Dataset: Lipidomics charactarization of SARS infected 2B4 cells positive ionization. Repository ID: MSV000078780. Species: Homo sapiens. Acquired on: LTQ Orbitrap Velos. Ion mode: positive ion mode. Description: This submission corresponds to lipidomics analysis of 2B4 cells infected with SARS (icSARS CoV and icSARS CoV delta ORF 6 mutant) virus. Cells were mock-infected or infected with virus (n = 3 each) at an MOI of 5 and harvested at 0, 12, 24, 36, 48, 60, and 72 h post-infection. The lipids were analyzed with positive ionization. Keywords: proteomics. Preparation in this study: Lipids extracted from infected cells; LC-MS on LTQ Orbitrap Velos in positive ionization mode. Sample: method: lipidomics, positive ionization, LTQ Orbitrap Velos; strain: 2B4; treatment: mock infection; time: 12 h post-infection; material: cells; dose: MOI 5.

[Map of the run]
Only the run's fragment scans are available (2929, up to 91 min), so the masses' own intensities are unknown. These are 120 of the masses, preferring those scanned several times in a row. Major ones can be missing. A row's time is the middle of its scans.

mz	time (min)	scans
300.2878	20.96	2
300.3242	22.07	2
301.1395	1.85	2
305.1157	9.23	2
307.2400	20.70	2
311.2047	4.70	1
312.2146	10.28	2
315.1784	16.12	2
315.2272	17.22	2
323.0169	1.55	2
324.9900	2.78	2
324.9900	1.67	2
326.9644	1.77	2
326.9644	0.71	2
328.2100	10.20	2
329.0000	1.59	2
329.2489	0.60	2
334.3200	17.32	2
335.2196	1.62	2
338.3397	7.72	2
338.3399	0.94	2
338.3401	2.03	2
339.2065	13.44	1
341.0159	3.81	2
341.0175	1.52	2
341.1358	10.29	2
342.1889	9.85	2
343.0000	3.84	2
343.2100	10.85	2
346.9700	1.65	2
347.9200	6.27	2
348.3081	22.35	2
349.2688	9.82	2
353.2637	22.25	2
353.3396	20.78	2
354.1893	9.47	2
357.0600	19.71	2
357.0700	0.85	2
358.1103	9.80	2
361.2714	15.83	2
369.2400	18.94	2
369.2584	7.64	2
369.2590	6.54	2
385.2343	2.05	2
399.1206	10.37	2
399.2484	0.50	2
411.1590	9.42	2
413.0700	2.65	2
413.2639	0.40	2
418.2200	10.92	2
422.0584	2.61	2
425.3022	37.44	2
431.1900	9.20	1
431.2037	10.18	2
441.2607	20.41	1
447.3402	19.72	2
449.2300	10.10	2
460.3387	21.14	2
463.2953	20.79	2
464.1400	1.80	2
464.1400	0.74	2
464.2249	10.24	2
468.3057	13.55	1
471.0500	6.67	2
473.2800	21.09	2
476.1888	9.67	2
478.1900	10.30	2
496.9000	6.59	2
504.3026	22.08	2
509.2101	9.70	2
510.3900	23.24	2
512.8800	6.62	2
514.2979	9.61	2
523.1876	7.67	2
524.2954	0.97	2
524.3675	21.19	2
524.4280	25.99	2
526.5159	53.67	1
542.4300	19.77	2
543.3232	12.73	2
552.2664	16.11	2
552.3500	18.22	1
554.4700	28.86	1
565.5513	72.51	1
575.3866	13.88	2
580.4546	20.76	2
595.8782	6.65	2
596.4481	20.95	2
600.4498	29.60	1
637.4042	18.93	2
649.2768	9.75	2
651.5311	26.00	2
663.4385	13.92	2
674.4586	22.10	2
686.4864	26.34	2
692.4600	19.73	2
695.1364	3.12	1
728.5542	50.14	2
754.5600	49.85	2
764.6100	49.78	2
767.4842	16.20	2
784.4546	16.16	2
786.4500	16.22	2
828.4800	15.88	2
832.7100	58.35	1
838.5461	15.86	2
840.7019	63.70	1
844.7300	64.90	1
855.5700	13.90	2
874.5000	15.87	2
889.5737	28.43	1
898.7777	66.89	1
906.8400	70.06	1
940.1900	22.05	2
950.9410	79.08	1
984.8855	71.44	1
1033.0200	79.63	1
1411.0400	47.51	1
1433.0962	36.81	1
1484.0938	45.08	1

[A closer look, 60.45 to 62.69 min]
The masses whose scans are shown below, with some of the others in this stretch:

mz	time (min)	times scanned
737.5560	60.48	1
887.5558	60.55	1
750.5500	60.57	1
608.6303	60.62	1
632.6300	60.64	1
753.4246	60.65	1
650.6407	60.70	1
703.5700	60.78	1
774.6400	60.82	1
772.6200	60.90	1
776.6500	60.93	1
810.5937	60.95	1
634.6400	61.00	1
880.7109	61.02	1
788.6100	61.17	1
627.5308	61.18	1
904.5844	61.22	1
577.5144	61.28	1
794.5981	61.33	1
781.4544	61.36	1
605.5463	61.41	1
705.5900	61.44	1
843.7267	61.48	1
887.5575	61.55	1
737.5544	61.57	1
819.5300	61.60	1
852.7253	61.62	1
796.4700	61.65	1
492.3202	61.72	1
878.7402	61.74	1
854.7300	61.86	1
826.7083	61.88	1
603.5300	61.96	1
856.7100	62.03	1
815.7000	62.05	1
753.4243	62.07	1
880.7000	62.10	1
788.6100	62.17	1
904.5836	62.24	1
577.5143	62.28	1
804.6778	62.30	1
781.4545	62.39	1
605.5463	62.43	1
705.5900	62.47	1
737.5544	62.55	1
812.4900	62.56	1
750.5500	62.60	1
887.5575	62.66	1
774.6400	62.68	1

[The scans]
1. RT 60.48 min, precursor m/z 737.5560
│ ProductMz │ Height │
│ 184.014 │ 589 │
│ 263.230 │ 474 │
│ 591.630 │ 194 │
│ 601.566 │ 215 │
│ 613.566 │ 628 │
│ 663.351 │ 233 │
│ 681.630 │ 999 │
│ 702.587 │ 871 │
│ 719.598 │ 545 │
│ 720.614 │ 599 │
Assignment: Tentative composition C42H78N2O6P+. This scan alone may not settle the call.

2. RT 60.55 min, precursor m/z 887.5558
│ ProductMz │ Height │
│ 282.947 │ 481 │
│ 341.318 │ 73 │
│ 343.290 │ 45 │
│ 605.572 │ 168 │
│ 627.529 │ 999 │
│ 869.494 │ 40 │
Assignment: A weak lead: PI 38:4, C47H83O13P, [M+H]+. This scan alone may not settle the call.
Peak formulas, by exact mass: 282.947 C6H4O11P+; 341.318 C25H41+

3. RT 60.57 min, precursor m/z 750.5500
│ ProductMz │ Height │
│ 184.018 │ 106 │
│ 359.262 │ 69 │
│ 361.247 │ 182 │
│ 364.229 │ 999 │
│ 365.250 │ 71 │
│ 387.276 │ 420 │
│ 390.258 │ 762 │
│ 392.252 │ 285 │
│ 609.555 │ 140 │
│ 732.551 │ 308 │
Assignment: Tentative formulas, best first: C40H82NO7P2+ 0.13.

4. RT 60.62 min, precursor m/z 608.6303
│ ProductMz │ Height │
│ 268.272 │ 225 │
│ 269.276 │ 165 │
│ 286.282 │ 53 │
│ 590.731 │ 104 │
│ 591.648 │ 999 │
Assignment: The ion is C40H82NO2+. This scan alone may not settle the call. Some main peaks are unassigned, so the spectrum may be mixed.

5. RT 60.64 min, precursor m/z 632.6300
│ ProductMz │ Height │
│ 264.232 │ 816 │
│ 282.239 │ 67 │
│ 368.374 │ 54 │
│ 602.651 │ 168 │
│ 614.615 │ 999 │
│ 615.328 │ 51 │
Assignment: A weak lead: Cer 42:1;O2, C42H83NO3, [M+H-H2O]+. This scan alone may not settle the call.
Peak formulas, by exact mass: 264.232 C17H30NO+; 282.239 C17H32NO2+; 614.615 C42H80NO+ (loss of H2O)

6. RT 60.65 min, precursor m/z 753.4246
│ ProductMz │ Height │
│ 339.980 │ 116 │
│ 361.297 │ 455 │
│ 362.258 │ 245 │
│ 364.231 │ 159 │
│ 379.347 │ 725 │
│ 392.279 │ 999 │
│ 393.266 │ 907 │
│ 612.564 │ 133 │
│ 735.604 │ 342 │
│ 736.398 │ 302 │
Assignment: Tentative formulas, best first: C37H61N4O12+ 0.17. Losses from the precursor: NH3 to 736.398.

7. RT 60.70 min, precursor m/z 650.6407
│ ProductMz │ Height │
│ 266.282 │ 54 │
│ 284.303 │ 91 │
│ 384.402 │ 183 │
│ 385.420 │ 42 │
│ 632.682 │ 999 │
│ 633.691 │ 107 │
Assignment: Tentative composition C42H84NO3+.

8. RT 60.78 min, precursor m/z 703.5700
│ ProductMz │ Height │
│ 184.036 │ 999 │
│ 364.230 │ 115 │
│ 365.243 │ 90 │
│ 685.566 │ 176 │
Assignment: Tentative formulas, best first: C39H80N2O6P+ 0.12.

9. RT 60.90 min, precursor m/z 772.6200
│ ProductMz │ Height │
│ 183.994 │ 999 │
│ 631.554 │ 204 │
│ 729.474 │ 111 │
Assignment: Tentative composition C44H87NO7P+. This scan alone may not settle the call.

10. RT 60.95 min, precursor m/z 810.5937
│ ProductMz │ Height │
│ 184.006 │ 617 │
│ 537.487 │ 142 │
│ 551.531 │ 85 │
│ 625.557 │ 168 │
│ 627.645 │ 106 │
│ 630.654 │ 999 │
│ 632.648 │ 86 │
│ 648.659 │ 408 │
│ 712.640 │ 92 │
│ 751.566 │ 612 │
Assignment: A weak lead: PC 38:4, C46H84NO8P, [M+H]+. This scan alone may not settle the call.
Peak formulas, by exact mass: 537.487 C34H65O4+; 625.557 C42H73O3+ (loss of C4H12NO5P); 627.645 C44H83O+ (loss of C2H2NO7P); 630.654 C43H84NO+ (loss of C3HO7P); 751.566 C44H80O7P+ (loss of C2H5NO)

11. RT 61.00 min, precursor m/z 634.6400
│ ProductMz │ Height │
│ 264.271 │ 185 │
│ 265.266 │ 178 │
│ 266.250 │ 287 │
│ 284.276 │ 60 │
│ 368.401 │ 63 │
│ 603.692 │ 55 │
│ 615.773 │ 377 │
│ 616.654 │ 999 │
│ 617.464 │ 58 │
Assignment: Likely inorganic or metal-containing ion. This scan alone may not settle the call.

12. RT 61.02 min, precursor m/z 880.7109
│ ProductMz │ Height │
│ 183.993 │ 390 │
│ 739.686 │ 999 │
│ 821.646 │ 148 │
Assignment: Probably PC O-44:4, C52H98NO7P, as [M+H]+. This scan alone may not settle the call.
Peak formulas, by exact mass: 821.646 C49H90O7P+ (loss of C3H9N)

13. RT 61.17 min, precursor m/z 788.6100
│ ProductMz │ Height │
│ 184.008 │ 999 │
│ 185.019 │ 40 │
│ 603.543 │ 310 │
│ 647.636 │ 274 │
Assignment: Tentative composition C44H87NO8P+. This scan alone may not settle the call.

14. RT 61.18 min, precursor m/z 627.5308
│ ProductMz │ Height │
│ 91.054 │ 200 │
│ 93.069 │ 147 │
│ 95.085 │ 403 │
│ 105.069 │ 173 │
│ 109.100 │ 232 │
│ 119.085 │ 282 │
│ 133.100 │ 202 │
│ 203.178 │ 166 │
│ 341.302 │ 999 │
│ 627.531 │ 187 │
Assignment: Tentative composition C41H71O4+.
Peak formulas, by exact mass: 91.054 C7H7+; 93.069 C7H9+; 95.085 C7H11+; 105.069 C8H9+; 109.100 C8H13+; 119.085 C9H11+; 133.100 C10H13+; 203.178 C15H23+; 341.302 C21H41O3+; 627.531 C41H71O4+ precursor

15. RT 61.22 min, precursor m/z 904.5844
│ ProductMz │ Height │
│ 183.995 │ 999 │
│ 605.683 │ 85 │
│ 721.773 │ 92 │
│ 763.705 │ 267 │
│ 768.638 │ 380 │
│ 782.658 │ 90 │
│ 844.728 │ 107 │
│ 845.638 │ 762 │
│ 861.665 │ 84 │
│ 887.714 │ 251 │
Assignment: Tentative composition C47H87NO13P+.

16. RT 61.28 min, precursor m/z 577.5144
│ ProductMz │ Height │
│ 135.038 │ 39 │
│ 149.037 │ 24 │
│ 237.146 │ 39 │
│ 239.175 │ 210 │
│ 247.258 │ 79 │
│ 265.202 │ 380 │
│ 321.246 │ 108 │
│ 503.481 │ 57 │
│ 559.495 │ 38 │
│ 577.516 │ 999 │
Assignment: Tentative composition C37H69O4+. This scan alone may not settle the call.

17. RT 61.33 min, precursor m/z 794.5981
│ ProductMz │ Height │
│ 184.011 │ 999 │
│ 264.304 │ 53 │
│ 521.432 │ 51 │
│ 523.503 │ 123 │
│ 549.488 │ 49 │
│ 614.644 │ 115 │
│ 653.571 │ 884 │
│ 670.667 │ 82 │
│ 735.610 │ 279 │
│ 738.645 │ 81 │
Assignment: Tentative composition C46H85NO7P+. This scan alone may not settle the call.

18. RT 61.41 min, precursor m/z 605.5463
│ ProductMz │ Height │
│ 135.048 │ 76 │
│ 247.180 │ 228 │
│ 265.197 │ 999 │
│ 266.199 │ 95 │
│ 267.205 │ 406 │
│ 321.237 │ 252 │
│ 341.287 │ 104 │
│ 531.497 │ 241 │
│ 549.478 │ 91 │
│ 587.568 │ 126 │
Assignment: The ion is C39H73O4+. This scan alone may not settle the call.

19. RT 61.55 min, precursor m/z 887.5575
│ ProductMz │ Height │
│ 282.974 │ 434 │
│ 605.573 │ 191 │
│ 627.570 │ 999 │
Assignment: Likely formula C47H83O13P ([M+H]+, ion C47H84O13P+). This scan alone may not settle the call.
Peak formulas, by exact mass: 627.570 C42H75O3+

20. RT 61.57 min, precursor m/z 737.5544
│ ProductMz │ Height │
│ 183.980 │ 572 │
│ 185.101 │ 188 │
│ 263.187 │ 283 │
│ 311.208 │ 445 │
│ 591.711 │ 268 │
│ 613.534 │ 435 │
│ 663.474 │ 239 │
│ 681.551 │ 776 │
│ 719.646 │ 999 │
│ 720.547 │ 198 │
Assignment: Tentative composition C42H78N2O6P+. This scan alone may not settle the call.
Peak formulas, by exact mass: 663.474 C39H68O6P+ (loss of C3H10N2); 681.551 C41H78O5P+ (loss of CN2O)

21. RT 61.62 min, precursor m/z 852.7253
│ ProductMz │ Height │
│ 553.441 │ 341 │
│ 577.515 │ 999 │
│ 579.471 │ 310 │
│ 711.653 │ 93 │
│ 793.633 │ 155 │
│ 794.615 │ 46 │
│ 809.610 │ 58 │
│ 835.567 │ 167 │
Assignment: Tentative composition C51H98NO8+. This scan alone may not settle the call.
Peak formulas, by exact mass: 553.441 C33H61O6+; 577.515 C37H69O4+; 711.653 C44H87O6+ (loss of C7H11NO2)

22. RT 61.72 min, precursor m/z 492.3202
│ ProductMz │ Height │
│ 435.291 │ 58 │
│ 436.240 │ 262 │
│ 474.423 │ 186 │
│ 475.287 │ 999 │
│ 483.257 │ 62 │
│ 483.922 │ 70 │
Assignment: Tentative composition C28H47NO4P+. This ion alone may not settle the call.

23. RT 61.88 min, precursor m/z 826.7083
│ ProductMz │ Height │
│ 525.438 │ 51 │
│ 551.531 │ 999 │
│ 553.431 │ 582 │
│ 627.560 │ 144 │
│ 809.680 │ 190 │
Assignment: Tentative composition C49H96NO8+. This scan alone may not settle the call.
Peak formulas, by exact mass: 551.531 C36H71O3+; 627.560 C38H75O6+ (loss of C11H21NO2); 809.680 C49H93O8+ (loss of NH3)

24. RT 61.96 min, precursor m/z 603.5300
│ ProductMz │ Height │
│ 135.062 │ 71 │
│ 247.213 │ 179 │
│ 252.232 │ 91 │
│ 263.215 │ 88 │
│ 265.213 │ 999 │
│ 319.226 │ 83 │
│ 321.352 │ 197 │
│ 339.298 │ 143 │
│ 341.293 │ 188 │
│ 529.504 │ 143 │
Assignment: Likely formula C39H72O5 ([M+H-H2O]+, ion C39H71O4+). This scan alone may not settle the call.
Peak formulas, by exact mass: 265.213 C17H29O2+; 319.226 C20H31O3+; 321.352 C23H45+

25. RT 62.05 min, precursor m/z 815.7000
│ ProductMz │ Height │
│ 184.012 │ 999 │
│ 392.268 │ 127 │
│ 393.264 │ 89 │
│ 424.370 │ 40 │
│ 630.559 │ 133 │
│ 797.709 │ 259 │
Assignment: Probably SM 42:1;O2, C47H95N2O6P, as [M+H]+.

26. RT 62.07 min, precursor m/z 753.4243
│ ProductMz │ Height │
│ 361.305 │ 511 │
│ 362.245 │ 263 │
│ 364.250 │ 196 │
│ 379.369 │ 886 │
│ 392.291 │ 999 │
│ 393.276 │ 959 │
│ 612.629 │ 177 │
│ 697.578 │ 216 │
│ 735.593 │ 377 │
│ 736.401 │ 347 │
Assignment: Tentative formulas, best first: C37H61N4O12+ 0.25. Losses from the precursor: NH3 to 736.401.

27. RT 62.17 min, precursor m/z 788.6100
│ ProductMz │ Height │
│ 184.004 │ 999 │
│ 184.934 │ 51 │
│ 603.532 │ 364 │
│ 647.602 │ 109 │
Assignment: Tentative composition C44H87NO8P+. This scan alone may not settle the call.

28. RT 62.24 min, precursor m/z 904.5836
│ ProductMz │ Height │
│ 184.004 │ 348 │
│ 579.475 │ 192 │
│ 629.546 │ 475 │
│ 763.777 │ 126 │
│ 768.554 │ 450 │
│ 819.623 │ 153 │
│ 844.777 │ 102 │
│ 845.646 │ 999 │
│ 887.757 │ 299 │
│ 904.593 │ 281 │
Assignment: Tentative composition C45H88NNaO13P+. This ion alone may not settle the call.

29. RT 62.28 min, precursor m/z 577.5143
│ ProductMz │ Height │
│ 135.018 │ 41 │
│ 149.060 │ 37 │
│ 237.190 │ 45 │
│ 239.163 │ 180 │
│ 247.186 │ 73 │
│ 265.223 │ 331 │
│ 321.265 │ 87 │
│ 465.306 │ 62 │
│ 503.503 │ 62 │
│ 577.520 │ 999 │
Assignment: Tentative composition C37H69O4+. This scan alone may not settle the call.

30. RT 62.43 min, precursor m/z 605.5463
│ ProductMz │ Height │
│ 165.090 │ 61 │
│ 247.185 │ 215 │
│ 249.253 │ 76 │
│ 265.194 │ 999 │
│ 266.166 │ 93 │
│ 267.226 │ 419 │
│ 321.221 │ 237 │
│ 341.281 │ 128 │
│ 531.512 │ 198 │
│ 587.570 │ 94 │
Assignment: Likely formula C39H74O5 ([M+H-H2O]+, ion C39H73O4+). This scan alone may not settle the call.
Peak formulas, by exact mass: 165.090 C10H13O2+; 265.194 C20H25+; 531.512 C36H67O2+ (loss of C3H6O2)

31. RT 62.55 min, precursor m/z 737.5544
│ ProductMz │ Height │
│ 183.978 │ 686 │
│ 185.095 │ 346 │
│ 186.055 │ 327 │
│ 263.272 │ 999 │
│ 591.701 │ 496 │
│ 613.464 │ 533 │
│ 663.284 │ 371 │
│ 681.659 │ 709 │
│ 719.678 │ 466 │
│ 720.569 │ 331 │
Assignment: Probably SM 37:5;O2, C42H77N2O6P, as [M+H]+. This scan alone may not settle the call.
Peak formulas, by exact mass: 185.095 C13H13O+; 186.055 C11H8NO2+; 263.272 C19H35+; 613.464 C34H66N2O5P+ (loss of C8H12O)

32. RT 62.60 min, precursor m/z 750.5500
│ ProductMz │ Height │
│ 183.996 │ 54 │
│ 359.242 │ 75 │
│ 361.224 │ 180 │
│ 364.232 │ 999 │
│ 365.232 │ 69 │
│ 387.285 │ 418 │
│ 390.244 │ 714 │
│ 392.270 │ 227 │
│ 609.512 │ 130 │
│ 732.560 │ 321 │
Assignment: Tentative formulas, best first: C43H76NO9+ 0.21.

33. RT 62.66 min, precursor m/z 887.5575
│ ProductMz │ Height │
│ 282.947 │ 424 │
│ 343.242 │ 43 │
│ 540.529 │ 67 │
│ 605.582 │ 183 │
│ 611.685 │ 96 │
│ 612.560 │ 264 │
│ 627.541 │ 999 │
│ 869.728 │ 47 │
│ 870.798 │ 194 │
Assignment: Likely formula C45H85O13P ([M+Na]+, ion C45H85NaO13P+). This scan alone may not settle the call.

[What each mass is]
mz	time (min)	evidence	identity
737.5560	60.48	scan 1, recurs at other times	tentatively C42H78N2O6P+ (perhaps background, or a peak's tail)
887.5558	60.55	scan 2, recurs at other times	tentatively PI 38:4, C47H83O13P [M+H]+ (perhaps background, or a peak's tail)
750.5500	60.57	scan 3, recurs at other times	unlabelled (perhaps background, or a peak's tail)
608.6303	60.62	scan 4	probably C40H82NO2+ (the spectrum may be mixed)
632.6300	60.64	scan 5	tentatively Cer 42:1;O2, C42H83NO3 [M+H-H2O]+
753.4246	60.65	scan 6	unlabelled
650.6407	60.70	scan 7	tentatively C42H84NO3+
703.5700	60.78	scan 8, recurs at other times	unlabelled (perhaps background, or a peak's tail)
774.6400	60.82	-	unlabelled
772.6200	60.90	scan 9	tentatively C44H87NO7P+
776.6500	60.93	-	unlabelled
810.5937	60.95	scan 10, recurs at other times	tentatively PC 38:4, C46H84NO8P [M+H]+ (perhaps background, or a peak's tail)
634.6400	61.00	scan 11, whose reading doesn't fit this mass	unlabelled
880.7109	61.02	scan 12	likely PC O-44:4, C52H98NO7P [M+H]+
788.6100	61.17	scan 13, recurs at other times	tentatively C44H87NO8P+ (perhaps background, or a peak's tail)
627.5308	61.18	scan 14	tentatively C41H71O4+
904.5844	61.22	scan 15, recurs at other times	tentatively C47H87NO13P+ (perhaps background, or a peak's tail)
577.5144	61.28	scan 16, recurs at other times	tentatively C37H69O4+ (perhaps background, or a peak's tail)
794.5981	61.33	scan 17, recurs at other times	tentatively C46H85NO7P+ (perhaps background, or a peak's tail)
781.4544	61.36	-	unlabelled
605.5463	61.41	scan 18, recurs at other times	probably C39H73O4+ (perhaps background, or a peak's tail)
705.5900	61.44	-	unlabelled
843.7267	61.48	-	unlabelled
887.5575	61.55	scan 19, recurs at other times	probably C47H83O13P [M+H]+ (perhaps background, or a peak's tail)
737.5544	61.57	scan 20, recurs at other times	tentatively C42H78N2O6P+ (perhaps background, or a peak's tail)
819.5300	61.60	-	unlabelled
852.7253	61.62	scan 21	tentatively C51H98NO8+
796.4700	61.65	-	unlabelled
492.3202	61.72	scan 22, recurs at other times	tentatively C28H47NO4P+ (perhaps background, or a peak's tail)
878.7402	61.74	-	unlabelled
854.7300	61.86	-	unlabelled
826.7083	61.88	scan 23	tentatively C49H96NO8+
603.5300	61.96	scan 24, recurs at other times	probably C39H72O5 [M+H-H2O]+ (perhaps background, or a peak's tail)
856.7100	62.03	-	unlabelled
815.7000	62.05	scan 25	likely SM 42:1;O2, C47H95N2O6P [M+H]+
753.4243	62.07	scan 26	unlabelled
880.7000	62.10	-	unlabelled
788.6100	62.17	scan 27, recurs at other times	tentatively C44H87NO8P+ (perhaps background, or a peak's tail)
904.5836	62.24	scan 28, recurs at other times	tentatively C45H88NNaO13P+ (perhaps background, or a peak's tail)
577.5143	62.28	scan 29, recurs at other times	tentatively C37H69O4+ (perhaps background, or a peak's tail)
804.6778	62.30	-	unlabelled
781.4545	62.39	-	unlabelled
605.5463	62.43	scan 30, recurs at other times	probably C39H74O5 [M+H-H2O]+ (perhaps background, or a peak's tail)
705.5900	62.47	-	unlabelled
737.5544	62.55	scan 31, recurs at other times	likely SM 37:5;O2, C42H77N2O6P [M+H]+ (perhaps background, or a peak's tail)
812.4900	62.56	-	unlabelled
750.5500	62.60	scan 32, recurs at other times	unlabelled (perhaps background, or a peak's tail)
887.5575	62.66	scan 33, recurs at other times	probably C45H85O13P [M+Na]+ (perhaps background, or a peak's tail)
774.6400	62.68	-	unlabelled